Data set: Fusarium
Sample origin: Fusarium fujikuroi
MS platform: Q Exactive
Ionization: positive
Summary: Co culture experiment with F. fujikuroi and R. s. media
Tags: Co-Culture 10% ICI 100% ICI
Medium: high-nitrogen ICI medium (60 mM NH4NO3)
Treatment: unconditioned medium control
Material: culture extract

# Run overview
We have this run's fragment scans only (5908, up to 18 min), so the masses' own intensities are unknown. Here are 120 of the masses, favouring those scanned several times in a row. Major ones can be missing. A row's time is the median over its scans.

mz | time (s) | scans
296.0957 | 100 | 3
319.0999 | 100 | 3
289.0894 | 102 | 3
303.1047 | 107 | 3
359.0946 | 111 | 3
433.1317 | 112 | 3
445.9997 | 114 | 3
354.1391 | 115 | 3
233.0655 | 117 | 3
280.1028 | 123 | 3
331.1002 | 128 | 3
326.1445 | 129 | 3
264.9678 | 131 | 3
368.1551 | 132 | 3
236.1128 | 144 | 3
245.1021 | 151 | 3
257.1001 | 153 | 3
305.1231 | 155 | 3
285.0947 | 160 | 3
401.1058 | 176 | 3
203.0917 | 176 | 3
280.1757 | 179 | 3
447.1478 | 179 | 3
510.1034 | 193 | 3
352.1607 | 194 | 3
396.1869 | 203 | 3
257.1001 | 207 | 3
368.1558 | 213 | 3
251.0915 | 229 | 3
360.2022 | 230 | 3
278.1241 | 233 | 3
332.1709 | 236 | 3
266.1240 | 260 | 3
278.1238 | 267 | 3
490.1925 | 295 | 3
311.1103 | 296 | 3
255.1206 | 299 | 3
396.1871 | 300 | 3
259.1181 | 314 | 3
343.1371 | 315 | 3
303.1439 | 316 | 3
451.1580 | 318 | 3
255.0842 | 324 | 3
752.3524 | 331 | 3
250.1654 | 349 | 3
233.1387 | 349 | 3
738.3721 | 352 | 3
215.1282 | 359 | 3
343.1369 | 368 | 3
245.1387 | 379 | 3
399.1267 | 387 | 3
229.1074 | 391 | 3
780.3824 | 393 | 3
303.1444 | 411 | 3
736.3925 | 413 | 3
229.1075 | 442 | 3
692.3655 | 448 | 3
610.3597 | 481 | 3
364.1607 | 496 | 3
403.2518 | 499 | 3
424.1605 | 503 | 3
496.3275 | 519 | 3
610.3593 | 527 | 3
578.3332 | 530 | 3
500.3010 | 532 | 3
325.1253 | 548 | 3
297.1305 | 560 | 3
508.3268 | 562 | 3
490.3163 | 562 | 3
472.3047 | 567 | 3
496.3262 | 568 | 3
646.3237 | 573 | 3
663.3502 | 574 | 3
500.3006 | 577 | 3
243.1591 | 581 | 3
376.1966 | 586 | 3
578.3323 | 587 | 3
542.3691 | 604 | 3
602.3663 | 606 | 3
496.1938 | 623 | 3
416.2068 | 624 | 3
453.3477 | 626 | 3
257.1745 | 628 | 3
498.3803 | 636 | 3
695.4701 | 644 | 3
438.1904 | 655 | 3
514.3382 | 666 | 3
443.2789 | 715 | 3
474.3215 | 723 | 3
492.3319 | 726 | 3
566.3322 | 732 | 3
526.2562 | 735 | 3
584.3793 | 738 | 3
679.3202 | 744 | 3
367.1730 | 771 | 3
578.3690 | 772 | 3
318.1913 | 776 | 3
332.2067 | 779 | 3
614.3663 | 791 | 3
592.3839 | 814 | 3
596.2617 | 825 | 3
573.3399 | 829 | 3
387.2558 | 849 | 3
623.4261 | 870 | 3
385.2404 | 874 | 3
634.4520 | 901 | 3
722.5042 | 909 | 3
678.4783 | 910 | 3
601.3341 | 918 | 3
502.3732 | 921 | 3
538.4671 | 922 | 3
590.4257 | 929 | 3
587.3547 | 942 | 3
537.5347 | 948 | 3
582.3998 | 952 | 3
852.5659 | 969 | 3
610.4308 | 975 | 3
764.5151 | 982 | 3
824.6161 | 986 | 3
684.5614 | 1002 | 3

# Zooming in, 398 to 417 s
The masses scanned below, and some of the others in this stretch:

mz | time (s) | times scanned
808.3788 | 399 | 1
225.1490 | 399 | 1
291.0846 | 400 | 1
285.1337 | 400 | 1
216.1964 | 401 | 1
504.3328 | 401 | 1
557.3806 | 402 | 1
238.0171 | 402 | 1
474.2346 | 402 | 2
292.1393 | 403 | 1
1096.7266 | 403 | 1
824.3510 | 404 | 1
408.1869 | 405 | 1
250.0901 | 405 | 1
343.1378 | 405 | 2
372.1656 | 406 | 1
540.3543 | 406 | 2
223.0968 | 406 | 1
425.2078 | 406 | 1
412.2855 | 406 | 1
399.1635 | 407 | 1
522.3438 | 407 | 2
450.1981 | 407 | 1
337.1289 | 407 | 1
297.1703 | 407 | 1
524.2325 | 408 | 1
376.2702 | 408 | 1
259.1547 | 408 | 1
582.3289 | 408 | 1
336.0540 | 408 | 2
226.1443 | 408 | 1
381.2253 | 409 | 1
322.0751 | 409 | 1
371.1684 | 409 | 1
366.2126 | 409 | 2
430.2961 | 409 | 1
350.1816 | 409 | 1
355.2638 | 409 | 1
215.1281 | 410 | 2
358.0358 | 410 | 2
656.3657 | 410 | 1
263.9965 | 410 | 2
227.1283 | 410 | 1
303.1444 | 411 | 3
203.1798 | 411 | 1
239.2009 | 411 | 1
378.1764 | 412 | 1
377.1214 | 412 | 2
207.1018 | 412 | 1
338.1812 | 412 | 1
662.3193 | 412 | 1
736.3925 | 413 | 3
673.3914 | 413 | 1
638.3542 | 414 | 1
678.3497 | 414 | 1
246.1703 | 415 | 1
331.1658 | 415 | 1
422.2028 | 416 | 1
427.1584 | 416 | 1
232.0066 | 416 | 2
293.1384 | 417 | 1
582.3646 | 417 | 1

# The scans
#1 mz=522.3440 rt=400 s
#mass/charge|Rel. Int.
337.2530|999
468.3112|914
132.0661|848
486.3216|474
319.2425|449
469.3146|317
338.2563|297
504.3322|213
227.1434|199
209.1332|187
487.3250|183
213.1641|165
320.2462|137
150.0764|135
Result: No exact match. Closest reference: Val-CA, CC(C)C(NC(=O)CCC(C)C1CCC2C3C(O)CC4CC(O)CCC4(C)C3CC(O)C12C)C(=O)O ([M+H]+ 508.3633), shifted by +13.9793 (+O -H2). (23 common, 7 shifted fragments) So [M+H]+ of C29H47NO7. Reads as CH2 oxidized to a carbonyl. The link is tentative.
Annotated peaks: 132.0661 C5H10NO3+ | 209.1332 C16H17+ | 213.1641 C16H21+ | 227.1434 C16H19O+ | 468.3112 C29H42NO4+ (3 H2O lost) | 486.3216 C29H44NO5+ (2 H2O lost)

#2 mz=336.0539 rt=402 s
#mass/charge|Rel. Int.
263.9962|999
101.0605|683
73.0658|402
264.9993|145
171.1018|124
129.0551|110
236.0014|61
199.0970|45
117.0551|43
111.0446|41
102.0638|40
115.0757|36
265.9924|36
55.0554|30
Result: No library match. Formula candidates: C15H14NO6S+, score 0.27; C9H15NNaO11+, score 0.19. Fragments with one fitting formula: 101.0605 C5H9O2+, 73.0658 C4H9O+.

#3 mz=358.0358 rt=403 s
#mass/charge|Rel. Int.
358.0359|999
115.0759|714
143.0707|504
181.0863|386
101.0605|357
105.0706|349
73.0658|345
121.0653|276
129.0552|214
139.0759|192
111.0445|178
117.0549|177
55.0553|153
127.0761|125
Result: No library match. Formula candidates: C15H13NNaO6S+, score 0.18. Fragments with one fitting formula: 129.0552 C6H9O3+, 127.0761 C7H11O2+, 121.0653 C8H9O+, 117.0549 C5H9O3+, 115.0759 C6H11O2+, 105.0706 C8H9+, 101.0605 C5H9O2+, 73.0658 C4H9O+, 55.0553 C4H7+.

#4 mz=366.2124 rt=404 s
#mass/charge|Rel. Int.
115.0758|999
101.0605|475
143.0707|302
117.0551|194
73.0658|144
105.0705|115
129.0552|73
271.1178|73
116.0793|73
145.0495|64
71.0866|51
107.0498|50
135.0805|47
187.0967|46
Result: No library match. Formula candidates: C16H32NO8+, score 0.82. Top candidate: [M+NH4]+ of C16H28O8. If C16H32NO8+: fragment formulas: 271.1178 C13H19O6+, 187.0967 C9H15O4+, 145.0495 C6H9O4+, 135.0805 C9H11O+, 129.0552 C6H9O3+, 117.0551 C5H9O3+, 115.0758 C6H11O2+, 107.0498 C7H7O+, 105.0705 C8H9+, 101.0605 C5H9O2+, 73.0658 C4H9O+, 71.0866 C5H11+.

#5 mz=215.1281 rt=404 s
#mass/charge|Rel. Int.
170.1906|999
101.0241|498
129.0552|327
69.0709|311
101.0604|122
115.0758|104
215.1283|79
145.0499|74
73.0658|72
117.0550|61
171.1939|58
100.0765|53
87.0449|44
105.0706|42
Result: Tentative composition C11H19O4+. The call may need more than this one scan. Estimated probability 0.82.
Annotated peaks: 69.0709 C5H9+ | 73.0658 C4H9O+ | 87.0449 C4H7O2+ | 101.0241 C4H5O3+ | 101.0604 C5H9O2+ | 105.0706 C8H9+ | 115.0758 C6H11O2+ | 117.0550 C5H9O3+ (C6H10O lost) | 129.0552 C6H9O3+ (C5H10O lost) | 145.0499 C6H9O4+ (C5H10 lost) | 215.1283 C11H19O4+ (precursor)
Possible structures for C11H18O4 [M+H]+ (probability): 0.13 3,3-dimethyl-1,5-dioxacycloundecane-6,11-dione, CC1(C)COC(=O)CCCCC(=O)OC1 | 0.11 1,7-dioxacyclotridecane-8,13-dione, O=C1CCCCC(=O)OCCCCCO1 | 0.76 not listed

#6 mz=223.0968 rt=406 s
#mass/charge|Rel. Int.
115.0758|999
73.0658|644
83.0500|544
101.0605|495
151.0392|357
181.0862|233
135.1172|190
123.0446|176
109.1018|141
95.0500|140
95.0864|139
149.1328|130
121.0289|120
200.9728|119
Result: Ion C12H15O4+, likely [M+H]+ of C12H14O4; structure open. Estimated probability 0.80.
Annotated peaks: 73.0658 C4H9O+ | 83.0500 C5H7O+ | 95.0500 C6H7O+ | 95.0864 C7H11+ | 101.0605 C5H9O2+ | 109.1018 C8H13+ | 115.0758 C6H11O2+ | 121.0289 C7H5O2+ | 123.0446 C7H7O2+ | 135.1172 C10H15+ (C2O4 lost) | 151.0392 C8H7O3+ (C4H8O lost) | 181.0862 C10H13O3+ (C2H2O lost)

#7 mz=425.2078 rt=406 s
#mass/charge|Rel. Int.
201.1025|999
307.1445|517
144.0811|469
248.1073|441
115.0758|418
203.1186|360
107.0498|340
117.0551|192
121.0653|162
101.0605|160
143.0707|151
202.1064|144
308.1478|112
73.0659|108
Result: Tentative composition C24H29N2O5+. Estimated probability 0.53.
Annotated peaks: 73.0659 C4H9O+ | 101.0605 C5H9O2+ | 107.0498 C7H7O+ | 115.0758 C6H11O2+ | 117.0551 C5H9O3+ | 121.0653 C8H9O+ | 144.0811 C10H10N+ | 201.1025 C12H13N2O+ | 203.1186 C12H15N2O+ | 248.1073 C17H14NO+ | 307.1445 C19H19N2O2+

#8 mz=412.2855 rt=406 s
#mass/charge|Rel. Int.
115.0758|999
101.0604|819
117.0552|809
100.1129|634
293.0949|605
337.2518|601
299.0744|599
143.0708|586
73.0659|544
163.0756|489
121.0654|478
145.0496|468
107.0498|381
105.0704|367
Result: Tentative composition C26H38NO3+. Another ion of the same compound would help confirm this. Estimated probability 0.61.
Annotated peaks: 73.0659 C4H9O+ | 100.1129 C6H14N+ | 101.0604 C5H9O2+ | 105.0704 C8H9+ | 107.0498 C7H7O+ | 115.0758 C6H11O2+ | 117.0552 C5H9O3+ | 121.0654 C8H9O+ | 163.0756 C10H11O2+

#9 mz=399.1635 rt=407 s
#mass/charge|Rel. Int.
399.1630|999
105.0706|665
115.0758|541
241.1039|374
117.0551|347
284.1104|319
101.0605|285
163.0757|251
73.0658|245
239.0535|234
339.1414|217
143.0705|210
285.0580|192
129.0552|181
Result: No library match. No formula scored well. Fragments with one fitting formula: 129.0552 C6H9O3+, 117.0551 C5H9O3+, 105.0706 C8H9+, 101.0605 C5H9O2+, 73.0658 C4H9O+.

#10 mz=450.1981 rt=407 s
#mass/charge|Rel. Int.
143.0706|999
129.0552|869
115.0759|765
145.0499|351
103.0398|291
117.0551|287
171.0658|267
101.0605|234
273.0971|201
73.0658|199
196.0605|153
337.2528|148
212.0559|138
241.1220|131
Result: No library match. Formula candidates: C19H32NO11+, score 0.53. If C19H32NO11+: assigned ions: 273.0971 C12H17O7+, 241.1220 C16H17O2+, 212.0559 C9H10NO5+, 196.0605 C9H10NO4+, 171.0658 C8H11O4+, 145.0499 C6H9O4+, 129.0552 C6H9O3+, 117.0551 C5H9O3+, 115.0759 C6H11O2+, 103.0398 C4H7O3+, 101.0605 C5H9O2+, 73.0658 C4H9O+.

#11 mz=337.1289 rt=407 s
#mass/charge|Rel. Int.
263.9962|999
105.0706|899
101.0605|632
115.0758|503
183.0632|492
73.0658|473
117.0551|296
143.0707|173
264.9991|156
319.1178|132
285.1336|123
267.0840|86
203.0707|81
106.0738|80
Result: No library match. No formula scored well. Fragments with one fitting formula: 117.0551 C5H9O3+, 105.0706 C8H9+, 101.0605 C5H9O2+, 73.0658 C4H9O+.

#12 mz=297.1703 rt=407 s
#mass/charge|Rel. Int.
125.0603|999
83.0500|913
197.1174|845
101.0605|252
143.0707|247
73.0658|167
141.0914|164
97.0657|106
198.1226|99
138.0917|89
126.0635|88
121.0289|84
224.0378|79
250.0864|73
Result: Tentative composition C16H25O5+. The call may need more than this one scan. Estimated probability 0.50.
Annotated peaks: 73.0658 C4H9O+ | 83.0500 C5H7O+ | 97.0657 C6H9O+ | 101.0605 C5H9O2+ | 121.0289 C7H5O2+ | 125.0603 C7H9O2+ | 141.0914 C8H13O2+ | 197.1174 C11H17O3+

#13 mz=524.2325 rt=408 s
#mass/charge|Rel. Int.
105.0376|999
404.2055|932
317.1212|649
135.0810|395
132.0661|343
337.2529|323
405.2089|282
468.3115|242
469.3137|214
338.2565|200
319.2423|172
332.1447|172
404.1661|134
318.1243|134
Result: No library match. No formula scored well. Fragments with one fitting formula: 132.0661 C5H10NO3+.

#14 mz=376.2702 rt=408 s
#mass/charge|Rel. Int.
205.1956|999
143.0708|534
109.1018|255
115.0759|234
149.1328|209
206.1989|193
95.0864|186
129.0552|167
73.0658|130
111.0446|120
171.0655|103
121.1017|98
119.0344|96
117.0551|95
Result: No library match. Formula candidates: C19H38NO6+, score 0.59. If C19H38NO6+: peaks explained: 205.1956 C15H25+, 171.0655 C8H11O4+, 149.1328 C11H17+, 129.0552 C6H9O3+, 121.1017 C9H13+, 119.0344 C4H7O4+, 117.0551 C5H9O3+, 115.0759 C6H11O2+, 111.0446 C6H7O2+, 109.1018 C8H13+, 95.0864 C7H11+, 73.0658 C4H9O+.

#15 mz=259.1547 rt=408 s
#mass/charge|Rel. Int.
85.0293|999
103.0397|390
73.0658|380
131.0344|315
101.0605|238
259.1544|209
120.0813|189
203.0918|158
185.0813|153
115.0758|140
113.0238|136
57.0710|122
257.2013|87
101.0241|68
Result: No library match. Formula candidates: C13H23O5+, score 0.46. Fragments with one fitting formula: 120.0813 C8H10N+, 115.0758 C6H11O2+, 113.0238 C5H5O3+, 103.0397 C4H7O3+, 101.0605 C5H9O2+, 101.0241 C4H5O3+, 85.0293 C4H5O2+, 73.0658 C4H9O+. Possible markers: 120.0813 (phenylalanine immonium).

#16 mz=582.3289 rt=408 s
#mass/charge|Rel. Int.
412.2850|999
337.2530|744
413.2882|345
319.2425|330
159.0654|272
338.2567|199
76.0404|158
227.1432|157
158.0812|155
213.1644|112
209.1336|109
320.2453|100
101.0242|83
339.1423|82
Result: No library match. No formula scored well. Fragments with one fitting formula: 101.0242 C4H5O3+, 76.0404 C2H6NO2+.

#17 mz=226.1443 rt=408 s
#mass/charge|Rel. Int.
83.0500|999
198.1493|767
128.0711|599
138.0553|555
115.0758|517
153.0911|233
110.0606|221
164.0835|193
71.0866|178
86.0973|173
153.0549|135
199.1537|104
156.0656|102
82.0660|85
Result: Ion C12H20NO3+, likely [M+H]+ of C12H19NO3; structure open. Estimated probability 0.77.
Annotated peaks: 71.0866 C5H11+ | 82.0660 C5H8N+ | 83.0500 C5H7O+ | 86.0973 C5H12N+ | 110.0606 C6H8NO+ | 115.0758 C6H11O2+ | 128.0711 C6H10NO2+ (C6H10O lost) | 138.0553 C7H8NO2+ (C5H12O lost) | 153.0549 C8H9O3+ (C4H11N lost) | 153.0911 C9H13O2+ (C3H7NO lost) | 156.0656 C7H10NO3+ (C5H10 lost) | 164.0835 C10H12O2+• | 198.1493 C11H20NO2+ (CO lost)

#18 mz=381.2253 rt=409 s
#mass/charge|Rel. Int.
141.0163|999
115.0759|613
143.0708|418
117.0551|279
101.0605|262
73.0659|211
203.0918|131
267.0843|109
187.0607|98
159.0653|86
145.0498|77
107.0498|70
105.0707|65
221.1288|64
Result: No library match. No formula scored well. Fragments with one fitting formula: 117.0551 C5H9O3+, 115.0759 C6H11O2+, 107.0498 C7H7O+, 105.0707 C8H9+, 101.0605 C5H9O2+, 73.0659 C4H9O+.

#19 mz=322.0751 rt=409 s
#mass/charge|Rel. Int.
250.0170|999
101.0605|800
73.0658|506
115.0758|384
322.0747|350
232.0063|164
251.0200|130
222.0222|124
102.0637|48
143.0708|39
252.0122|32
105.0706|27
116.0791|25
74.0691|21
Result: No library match. Formula candidates: C15H16NO5S+, score 0.58. Top candidate: [M+H]+ of C15H15NO5S. If C15H16NO5S+: fragments: 250.0170 C11H8NO4S+, 232.0063 C11H6NO3S+, 222.0222 C10H8NO3S+, 115.0758 C6H11O2+, 101.0605 C5H9O2+, 73.0658 C4H9O+.

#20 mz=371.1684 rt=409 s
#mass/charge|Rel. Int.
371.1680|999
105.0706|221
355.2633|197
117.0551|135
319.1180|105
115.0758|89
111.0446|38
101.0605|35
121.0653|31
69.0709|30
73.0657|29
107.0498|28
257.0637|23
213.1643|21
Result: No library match. No formula scored well. Fragments with one fitting formula: 117.0551 C5H9O3+, 111.0446 C6H7O2+, 107.0498 C7H7O+, 105.0706 C8H9+, 101.0605 C5H9O2+, 73.0657 C4H9O+, 69.0709 C5H9+.

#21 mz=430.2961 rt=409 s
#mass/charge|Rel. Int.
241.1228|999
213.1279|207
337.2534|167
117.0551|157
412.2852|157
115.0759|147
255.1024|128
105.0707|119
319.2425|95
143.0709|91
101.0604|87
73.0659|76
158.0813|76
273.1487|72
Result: Tentative composition C26H40NO4+. Estimated probability 0.89.
Annotated peaks: 73.0659 C4H9O+ | 101.0604 C5H9O2+ | 105.0707 C8H9+ | 115.0759 C6H11O2+ | 117.0551 C5H9O3+ | 158.0813 C7H12NO3+ | 213.1279 C15H17O+ | 241.1228 C16H17O2+ | 273.1487 C17H21O3+ | 319.2425 C24H31+ | 337.2534 C24H33O+ (C2H7NO3 lost) | 412.2852 C26H38NO3+ (H2O lost)

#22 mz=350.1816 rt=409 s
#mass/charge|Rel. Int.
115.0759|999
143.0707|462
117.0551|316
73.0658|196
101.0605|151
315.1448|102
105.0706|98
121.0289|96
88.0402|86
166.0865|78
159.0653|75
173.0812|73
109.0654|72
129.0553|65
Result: Ion C15H28NO8+, likely [M+NH4]+ of C15H24O8; structure open. Estimated probability 0.85.
Annotated peaks: 73.0658 C4H9O+ | 101.0605 C5H9O2+ | 105.0706 C8H9+ | 109.0654 C7H9O+ | 115.0759 C6H11O2+ | 117.0551 C5H9O3+ | 121.0289 C7H5O2+ | 129.0553 C6H9O3+ | 159.0653 C7H11O4+ | 166.0865 C9H12NO2+ | 173.0812 C8H13O4+ | 315.1448 C15H23O7+ (H2O + NH3 lost)

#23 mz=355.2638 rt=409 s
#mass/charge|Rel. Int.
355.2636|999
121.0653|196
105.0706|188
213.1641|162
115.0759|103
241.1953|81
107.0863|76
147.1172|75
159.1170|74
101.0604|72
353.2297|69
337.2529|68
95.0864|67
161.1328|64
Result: Composition C24H35O2+; not identified further. Estimated probability 1.00.
Annotated peaks: 95.0864 C7H11+ | 101.0604 C5H9O2+ | 105.0706 C8H9+ | 107.0863 C8H11+ | 115.0759 C6H11O2+ | 121.0653 C8H9O+ | 147.1172 C11H15+ | 159.1170 C12H15+ | 161.1328 C12H17+ | 213.1641 C16H21+ | 241.1953 C18H25+ | 337.2529 C24H33O+ (H2O lost) | 355.2636 C24H35O2+ (precursor)

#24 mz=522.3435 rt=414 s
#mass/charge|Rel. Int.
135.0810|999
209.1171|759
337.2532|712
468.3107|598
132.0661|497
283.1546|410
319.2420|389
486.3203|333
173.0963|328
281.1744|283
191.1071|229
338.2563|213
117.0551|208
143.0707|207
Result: Tentative composition C29H48NO7+. Estimated probability 0.53.
Annotated peaks: 117.0551 C5H9O3+ | 132.0661 C5H10NO3+ | 135.0810 C9H11O+ | 173.0963 C12H13O+ | 191.1071 C12H15O2+ | 209.1171 C12H17O3+ | 281.1744 C16H25O4+ | 283.1546 C15H23O5+ | 468.3107 C29H42NO4+ (3 H2O lost)

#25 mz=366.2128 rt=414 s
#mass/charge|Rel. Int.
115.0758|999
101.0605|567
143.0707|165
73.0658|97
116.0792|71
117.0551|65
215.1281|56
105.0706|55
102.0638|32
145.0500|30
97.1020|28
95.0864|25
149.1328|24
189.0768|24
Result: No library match. Formula candidates: C16H32NO8+, score 0.72. Top candidate: [M+NH4]+ of C16H28O8. If C16H32NO8+: fragment formulas: 215.1281 C11H19O4+, 117.0551 C5H9O3+, 115.0758 C6H11O2+, 105.0706 C8H9+, 101.0605 C5H9O2+, 73.0658 C4H9O+.

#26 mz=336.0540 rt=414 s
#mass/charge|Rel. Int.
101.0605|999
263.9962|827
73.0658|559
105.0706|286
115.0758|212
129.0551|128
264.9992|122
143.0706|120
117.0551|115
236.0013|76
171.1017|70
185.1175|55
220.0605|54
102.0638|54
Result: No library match. Formula candidates: C9H15NNaO11+, score 0.26; C15H14NO6S+, score 0.24. Fragments with one fitting formula: 117.0551 C5H9O3+, 105.0706 C8H9+, 101.0605 C5H9O2+, 73.0658 C4H9O+.

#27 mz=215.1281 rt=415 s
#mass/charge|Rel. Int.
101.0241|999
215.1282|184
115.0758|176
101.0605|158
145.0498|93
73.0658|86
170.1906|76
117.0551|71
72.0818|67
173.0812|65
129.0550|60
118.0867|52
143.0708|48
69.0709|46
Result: Tentative composition C11H19O4+. The call may need more than this one scan. Estimated probability 0.79.
Annotated peaks: 69.0709 C5H9+ | 73.0658 C4H9O+ | 101.0241 C4H5O3+ | 101.0605 C5H9O2+ | 115.0758 C6H11O2+ | 117.0551 C5H9O3+ (C6H10O lost) | 129.0550 C6H9O3+ (C5H10O lost) | 145.0498 C6H9O4+ (C5H10 lost) | 173.0812 C8H13O4+ (C3H6 lost) | 215.1282 C11H19O4+ (precursor)

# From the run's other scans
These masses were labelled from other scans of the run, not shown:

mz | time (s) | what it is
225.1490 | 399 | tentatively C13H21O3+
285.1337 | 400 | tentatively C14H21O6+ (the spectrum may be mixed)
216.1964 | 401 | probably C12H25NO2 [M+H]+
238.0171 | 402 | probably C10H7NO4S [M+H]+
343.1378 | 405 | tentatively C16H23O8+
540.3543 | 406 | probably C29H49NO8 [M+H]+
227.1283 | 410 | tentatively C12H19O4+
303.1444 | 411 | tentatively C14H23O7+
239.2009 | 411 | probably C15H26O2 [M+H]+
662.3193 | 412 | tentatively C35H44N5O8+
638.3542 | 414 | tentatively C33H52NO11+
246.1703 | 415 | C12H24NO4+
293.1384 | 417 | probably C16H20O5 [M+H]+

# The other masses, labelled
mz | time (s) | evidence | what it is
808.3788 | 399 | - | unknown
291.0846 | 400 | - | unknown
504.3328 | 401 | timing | probably [M+H-2H2O]+ of the molecule that gives 540.3543 (C29H49NO8)
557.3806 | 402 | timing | probably [M+NH4]+ of the molecule that gives 540.3543 (C29H49NO8)
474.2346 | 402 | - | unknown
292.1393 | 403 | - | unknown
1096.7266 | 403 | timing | probably [2M+NH4]+ of the molecule that gives 540.3543 (C29H49NO8)
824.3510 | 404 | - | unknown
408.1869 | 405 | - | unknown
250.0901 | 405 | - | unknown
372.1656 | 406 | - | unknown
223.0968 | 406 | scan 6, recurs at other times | probably C12H14O4 [M+H]+ (perhaps background, or a peak's tail)
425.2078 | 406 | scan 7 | tentatively C24H29N2O5+
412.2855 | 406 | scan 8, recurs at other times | tentatively C26H38NO3+ (perhaps background, or a peak's tail)
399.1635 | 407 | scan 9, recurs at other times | unknown (perhaps background, or a peak's tail)
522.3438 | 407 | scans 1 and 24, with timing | probably [M+H-H2O]+ of the molecule that gives 540.3543 (C29H49NO8)
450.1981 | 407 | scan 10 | unknown
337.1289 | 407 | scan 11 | unknown
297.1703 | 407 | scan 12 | tentatively C16H25O5+
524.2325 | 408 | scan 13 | unknown
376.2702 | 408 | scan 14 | unknown
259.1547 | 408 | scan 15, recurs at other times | unknown (perhaps background, or a peak's tail)
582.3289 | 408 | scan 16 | unknown
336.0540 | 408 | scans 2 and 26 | unknown
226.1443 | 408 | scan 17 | probably C12H19NO3 [M+H]+
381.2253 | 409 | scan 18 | unknown
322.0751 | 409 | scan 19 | unknown
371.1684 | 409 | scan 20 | unknown
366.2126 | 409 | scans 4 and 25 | unknown
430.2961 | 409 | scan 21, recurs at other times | tentatively C26H40NO4+ (perhaps background, or a peak's tail)
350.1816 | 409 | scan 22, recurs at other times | probably C15H24O8 [M+NH4]+ (perhaps background, or a peak's tail)
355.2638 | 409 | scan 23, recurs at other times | C24H35O2+ (perhaps background, or a peak's tail)
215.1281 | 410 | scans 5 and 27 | tentatively C11H19O4+
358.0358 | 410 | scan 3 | unknown
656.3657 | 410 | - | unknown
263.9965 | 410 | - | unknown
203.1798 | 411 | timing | probably [M+H-2H2O]+ of the molecule that gives 239.2009 (C15H26O2)
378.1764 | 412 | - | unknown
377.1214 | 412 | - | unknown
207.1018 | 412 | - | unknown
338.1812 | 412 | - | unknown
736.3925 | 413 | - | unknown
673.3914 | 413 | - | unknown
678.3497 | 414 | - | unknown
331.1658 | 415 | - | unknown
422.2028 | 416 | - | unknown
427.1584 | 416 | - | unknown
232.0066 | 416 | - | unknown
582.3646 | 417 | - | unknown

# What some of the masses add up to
- At 406 s, 5 masses probably come from one molecule, C29H49NO8: 540.3543 [M+H]+, 557.3806 [M+NH4]+, 522.3438 [M+H-H2O]+, 504.3328 [M+H-2H2O]+ and 1096.7266 [2M+NH4]+.
- At 411 s, 2 masses probably come from one molecule, C15H26O2: 239.2009 [M+H]+ and 203.1798 [M+H-2H2O]+.